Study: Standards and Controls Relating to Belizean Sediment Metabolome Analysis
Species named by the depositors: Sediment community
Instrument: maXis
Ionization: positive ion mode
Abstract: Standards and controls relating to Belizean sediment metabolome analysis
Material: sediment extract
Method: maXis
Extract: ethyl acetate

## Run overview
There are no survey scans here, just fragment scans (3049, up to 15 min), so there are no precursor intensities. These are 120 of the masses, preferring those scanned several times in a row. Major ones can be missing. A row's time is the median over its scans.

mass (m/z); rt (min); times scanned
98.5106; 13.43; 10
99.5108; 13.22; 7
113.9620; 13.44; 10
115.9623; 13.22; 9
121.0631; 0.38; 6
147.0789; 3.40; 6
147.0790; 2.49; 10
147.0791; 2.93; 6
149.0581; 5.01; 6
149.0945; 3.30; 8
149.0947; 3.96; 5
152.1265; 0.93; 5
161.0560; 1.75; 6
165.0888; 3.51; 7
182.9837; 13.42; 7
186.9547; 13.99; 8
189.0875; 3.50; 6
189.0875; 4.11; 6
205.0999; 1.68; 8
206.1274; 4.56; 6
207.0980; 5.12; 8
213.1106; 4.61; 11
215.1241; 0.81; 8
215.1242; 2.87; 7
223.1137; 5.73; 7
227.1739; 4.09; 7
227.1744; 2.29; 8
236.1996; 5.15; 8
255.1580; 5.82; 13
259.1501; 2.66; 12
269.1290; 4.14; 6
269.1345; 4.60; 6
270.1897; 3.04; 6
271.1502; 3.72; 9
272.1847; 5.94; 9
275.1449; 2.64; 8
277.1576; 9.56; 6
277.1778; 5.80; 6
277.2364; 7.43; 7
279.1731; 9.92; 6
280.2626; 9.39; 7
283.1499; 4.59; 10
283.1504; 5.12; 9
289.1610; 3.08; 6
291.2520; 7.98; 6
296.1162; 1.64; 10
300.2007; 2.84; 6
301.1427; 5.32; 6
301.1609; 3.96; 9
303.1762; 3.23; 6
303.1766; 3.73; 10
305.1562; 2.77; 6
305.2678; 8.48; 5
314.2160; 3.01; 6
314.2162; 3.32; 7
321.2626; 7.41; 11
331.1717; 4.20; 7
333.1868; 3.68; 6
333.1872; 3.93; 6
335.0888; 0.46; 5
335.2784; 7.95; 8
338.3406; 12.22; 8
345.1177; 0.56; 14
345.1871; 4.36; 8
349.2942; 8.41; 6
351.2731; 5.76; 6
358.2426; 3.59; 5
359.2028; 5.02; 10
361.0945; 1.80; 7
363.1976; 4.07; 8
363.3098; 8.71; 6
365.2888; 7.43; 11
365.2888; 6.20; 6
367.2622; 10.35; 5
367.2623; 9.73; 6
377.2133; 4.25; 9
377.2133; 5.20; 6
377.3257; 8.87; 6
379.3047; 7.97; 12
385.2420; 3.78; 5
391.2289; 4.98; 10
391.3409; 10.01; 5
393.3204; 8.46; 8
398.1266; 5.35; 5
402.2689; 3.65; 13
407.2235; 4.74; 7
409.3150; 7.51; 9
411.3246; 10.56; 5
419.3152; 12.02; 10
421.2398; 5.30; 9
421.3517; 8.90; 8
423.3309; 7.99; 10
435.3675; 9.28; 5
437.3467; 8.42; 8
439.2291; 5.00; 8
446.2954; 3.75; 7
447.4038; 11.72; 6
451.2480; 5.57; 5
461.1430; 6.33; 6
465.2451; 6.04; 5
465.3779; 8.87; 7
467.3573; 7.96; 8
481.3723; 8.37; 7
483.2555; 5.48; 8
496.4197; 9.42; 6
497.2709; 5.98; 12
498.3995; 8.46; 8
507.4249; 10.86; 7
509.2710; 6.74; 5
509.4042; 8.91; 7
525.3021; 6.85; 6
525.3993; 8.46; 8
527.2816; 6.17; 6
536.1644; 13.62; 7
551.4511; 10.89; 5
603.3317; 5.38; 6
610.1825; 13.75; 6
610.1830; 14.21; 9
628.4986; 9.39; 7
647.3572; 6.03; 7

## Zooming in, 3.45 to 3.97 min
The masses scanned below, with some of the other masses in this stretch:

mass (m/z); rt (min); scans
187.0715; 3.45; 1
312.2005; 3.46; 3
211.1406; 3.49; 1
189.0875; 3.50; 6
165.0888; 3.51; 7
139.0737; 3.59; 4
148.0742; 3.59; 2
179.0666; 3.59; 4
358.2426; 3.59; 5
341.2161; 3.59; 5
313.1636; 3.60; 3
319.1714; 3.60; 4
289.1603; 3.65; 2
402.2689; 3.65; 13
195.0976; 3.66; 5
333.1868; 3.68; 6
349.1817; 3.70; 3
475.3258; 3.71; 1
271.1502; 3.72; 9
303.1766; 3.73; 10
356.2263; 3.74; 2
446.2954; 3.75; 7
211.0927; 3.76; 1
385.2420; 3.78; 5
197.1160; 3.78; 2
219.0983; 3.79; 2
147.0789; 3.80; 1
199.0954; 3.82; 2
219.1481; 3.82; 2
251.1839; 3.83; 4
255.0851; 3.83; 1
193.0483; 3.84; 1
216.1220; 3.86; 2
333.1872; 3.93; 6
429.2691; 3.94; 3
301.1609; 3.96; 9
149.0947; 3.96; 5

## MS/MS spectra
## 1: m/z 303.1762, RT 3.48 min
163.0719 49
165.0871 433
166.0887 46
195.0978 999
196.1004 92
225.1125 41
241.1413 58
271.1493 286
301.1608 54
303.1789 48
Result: Composition C11H23N6O4+; not identified further.

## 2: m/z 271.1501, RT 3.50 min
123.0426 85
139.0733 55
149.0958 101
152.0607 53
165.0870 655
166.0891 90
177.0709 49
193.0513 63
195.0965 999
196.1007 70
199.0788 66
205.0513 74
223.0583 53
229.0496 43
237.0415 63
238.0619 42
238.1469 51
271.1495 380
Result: Tentative composition C10H19N6O3+. Another ion of the same compound would help confirm this.

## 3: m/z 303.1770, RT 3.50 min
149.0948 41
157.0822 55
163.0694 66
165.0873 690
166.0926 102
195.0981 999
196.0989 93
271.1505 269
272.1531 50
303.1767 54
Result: Composition C11H23N6O4+; not identified further.
Peaks:
  163.0694 C5H11N2O4+
  165.0873 C6H9N6+
  195.0981 C9H13N3O2+•
  271.1505 C10H19N6O3+ (loss of CH4O)
  303.1767 C11H23N6O4+ precursor

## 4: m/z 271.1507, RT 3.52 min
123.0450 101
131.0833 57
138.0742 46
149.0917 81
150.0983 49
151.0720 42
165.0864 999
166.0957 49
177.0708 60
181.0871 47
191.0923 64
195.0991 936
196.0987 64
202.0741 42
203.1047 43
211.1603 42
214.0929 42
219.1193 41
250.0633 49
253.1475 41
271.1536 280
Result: Tentative composition C10H19N6O3+. Another ion of the same compound would help confirm this.
Peaks:
  149.0917 C5H13N2O3+
  165.0864 C6H9N6+
  166.0957 C8H12N3O+
  191.0923 C9H11N4O+
  195.0991 C9H13N3O2+•
  214.0929 C7H12N5O3+ (loss of C3H7N)
  219.1193 C6H15N6O3+ (loss of C4H4)

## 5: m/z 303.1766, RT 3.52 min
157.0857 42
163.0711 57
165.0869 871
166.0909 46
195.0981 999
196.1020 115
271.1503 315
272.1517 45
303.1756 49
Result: Composition C11H23N6O4+; not identified further.
Peaks:
  165.0869 C6H9N6+
  195.0981 C9H13N3O2+•
  271.1503 C10H19N6O3+ (loss of CH4O)
  303.1756 C11H23N6O4+ precursor

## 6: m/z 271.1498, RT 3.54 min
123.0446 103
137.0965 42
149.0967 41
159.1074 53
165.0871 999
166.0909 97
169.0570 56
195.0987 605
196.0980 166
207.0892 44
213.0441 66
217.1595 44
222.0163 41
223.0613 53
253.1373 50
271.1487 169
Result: No formula scored well. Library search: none.

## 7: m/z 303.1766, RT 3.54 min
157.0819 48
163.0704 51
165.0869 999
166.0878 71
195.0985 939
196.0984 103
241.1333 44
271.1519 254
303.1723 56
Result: Composition C11H23N6O4+; not identified further.
Peaks:
  163.0704 C5H11N2O4+
  165.0869 C6H9N6+
  195.0985 C9H13N3O2+•
  303.1723 C11H23N6O4+ precursor

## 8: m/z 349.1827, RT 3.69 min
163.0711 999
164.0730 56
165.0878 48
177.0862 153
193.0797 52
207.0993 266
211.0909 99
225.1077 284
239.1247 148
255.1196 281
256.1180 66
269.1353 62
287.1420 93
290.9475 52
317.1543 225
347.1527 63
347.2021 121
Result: [M+H]+ of C12H24N6O6; a weak lead is COCN(CO)c1nc(N(CO)CO)nc(N(COC)COC)n1 or something close to it.
Peaks:
  165.0878 C6H9N6+
  193.0797 C6H13N2O5+
  207.0993 C10H13N3O2+•
  211.0909 C6H15N2O6+
  239.1247 C11H17N3O3+•
  255.1196 C11H17N3O4+•
  317.1543 C11H21N6O5+ (loss of CH4O)

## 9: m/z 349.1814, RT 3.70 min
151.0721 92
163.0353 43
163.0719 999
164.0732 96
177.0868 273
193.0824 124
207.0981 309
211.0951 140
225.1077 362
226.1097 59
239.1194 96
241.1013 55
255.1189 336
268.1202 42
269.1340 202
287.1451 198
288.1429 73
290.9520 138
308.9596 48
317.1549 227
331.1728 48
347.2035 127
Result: [M+H]+ of C12H24N6O6; a weak lead is COCN(CO)c1nc(N(CO)CO)nc(N(COC)COC)n1 or something close to it.
Peaks:
  163.0719 C6H7N6+
  177.0868 C7H9N6+
  193.0824 C9H11N3O2+•
  207.0981 C10H13N3O2+•
  255.1189 C9H15N6O3+
  269.1340 C10H17N6O3+
  287.1451 C10H19N6O4+ (loss of C2H6O2)
  317.1549 C11H21N6O5+ (loss of CH4O)

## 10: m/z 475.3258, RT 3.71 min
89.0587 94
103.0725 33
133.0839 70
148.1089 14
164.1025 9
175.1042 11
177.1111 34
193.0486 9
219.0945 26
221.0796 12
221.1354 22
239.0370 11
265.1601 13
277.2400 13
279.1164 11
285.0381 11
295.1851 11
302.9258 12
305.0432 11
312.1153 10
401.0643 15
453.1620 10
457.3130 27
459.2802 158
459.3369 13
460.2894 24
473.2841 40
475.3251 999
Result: Mass differences fit H2O to 457.3130. By mass alone: 89.0587 C4H9O2+. No formula scored well. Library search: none.

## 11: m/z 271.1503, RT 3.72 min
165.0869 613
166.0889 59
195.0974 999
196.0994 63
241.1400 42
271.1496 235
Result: Tentative composition C10H19N6O3+. Another ion of the same compound would help confirm this.
Peaks:
  165.0869 C6H9N6+
  195.0974 C7H11N6O+ (loss of C3H8O2)
  241.1400 C9H17N6O2+ (loss of CH2O)
  271.1496 C10H19N6O3+ precursor

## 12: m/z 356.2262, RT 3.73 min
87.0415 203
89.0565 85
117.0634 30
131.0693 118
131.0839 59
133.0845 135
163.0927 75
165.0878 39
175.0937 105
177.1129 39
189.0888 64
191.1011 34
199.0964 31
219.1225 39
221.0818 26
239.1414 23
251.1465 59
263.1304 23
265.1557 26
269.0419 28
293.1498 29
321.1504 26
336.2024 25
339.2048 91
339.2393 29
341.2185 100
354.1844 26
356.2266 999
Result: By mass alone: 131.0839 C10H11+, 131.0693 C6H11O3+. No formula scored well. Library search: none.

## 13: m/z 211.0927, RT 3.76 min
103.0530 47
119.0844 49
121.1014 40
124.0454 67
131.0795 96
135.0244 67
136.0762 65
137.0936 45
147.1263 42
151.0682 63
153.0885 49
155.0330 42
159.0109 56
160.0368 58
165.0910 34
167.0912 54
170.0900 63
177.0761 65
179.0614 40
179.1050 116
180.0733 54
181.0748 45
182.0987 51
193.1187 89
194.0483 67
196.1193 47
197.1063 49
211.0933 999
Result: No formula scored well. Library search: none.

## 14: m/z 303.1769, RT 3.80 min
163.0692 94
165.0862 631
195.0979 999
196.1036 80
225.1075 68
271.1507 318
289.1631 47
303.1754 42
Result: Composition C11H23N6O4+; not identified further.
Peaks:
  195.0979 C9H13N3O2+•
  225.1075 C8H13N6O2+
  303.1754 C11H23N6O4+ precursor

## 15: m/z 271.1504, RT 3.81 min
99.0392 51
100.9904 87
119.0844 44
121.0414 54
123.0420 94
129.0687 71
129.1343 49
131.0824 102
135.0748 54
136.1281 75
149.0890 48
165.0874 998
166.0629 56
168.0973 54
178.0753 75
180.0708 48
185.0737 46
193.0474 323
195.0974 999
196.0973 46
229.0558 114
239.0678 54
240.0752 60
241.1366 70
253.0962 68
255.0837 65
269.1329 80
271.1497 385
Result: Tentative composition C10H19N6O3+.
Ranked candidates for C10H20N6O4 [M+H-H2O]+:
  0.20 COCN(CO)c1nc(N)nc(N(COC)COC)n1
  0.80 something else
Peaks:
  135.0748 C4H11N2O3+
  165.0874 C6H9N6+
  195.0974 C7H11N6O+ (loss of C3H8O2)
  271.1497 C10H19N6O3+ precursor

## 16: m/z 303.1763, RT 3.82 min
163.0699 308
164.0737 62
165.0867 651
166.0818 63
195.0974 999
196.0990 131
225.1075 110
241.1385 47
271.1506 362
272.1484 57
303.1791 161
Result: Tentative composition C11H23N6O4+. A better scan would help confirm this.
Peaks:
  163.0699 C5H11N2O4+
  166.0818 C4H12N3O4+
  225.1075 C8H13N6O2+
  241.1385 C9H17N6O2+ (loss of C2H6O2)
  271.1506 C10H19N6O3+ (loss of CH4O)

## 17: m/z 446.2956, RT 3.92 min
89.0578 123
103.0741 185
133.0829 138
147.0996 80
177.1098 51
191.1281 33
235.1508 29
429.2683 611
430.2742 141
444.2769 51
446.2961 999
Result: Mass differences fit NH3 to 429.2683. No formula scored well. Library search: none.

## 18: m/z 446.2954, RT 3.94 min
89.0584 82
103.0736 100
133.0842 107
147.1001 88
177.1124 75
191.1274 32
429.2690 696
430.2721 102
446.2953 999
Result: Tentative composition C19H44NO10+. Another ion of the same compound would help confirm this.

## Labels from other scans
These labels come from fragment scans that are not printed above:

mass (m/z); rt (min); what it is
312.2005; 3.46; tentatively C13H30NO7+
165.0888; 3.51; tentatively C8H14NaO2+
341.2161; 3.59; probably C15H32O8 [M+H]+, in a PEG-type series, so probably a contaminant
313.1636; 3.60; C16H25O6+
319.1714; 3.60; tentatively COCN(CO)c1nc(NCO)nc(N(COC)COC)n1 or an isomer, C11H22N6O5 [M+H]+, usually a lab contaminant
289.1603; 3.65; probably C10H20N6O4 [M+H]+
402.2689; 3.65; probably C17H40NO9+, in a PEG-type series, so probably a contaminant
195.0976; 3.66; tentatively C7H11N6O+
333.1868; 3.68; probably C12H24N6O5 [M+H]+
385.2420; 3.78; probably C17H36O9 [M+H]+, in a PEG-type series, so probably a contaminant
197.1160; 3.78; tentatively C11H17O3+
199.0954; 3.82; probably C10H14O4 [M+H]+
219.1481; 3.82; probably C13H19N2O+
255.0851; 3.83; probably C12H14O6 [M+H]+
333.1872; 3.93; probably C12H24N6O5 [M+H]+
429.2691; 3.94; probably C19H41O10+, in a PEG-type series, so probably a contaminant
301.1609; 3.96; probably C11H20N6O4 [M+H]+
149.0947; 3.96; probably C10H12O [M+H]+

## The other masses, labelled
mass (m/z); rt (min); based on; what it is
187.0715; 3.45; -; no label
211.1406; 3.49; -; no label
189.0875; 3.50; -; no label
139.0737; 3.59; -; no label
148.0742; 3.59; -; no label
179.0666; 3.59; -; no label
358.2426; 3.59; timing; probably [M+NH4]+ of the molecule that gives 341.2161 (C15H32O8), in a PEG-type series, so probably a contaminant
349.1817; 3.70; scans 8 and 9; tentatively COCN(CO)c1nc(N(CO)CO)nc(N(COC)COC)n1 or an isomer, C12H24N6O6 [M+H]+, usually a lab contaminant
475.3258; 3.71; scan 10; no label
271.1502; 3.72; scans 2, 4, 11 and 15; tentatively C10H19N6O3+
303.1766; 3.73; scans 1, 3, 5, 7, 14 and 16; probably C11H23N6O4+
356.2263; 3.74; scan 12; no label
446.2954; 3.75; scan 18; tentatively C19H44NO10+, in a PEG-type series, so probably a contaminant
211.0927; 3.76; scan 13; no label
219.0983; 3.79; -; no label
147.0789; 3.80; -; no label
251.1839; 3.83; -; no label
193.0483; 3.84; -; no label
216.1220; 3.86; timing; probably [M+NH4]+ of the molecule that gives 199.0954 (C10H14O4)

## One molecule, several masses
- At 3.59 min, 2 masses probably come from one molecule, C15H32O8, in a PEG-type series, so probably a contaminant: 341.2161 [M+H]+ and 358.2426 [M+NH4]+.
- At 3.82 min, 2 masses probably come from one molecule, C10H14O4: 199.0954 [M+H]+ and 216.1220 [M+NH4]+.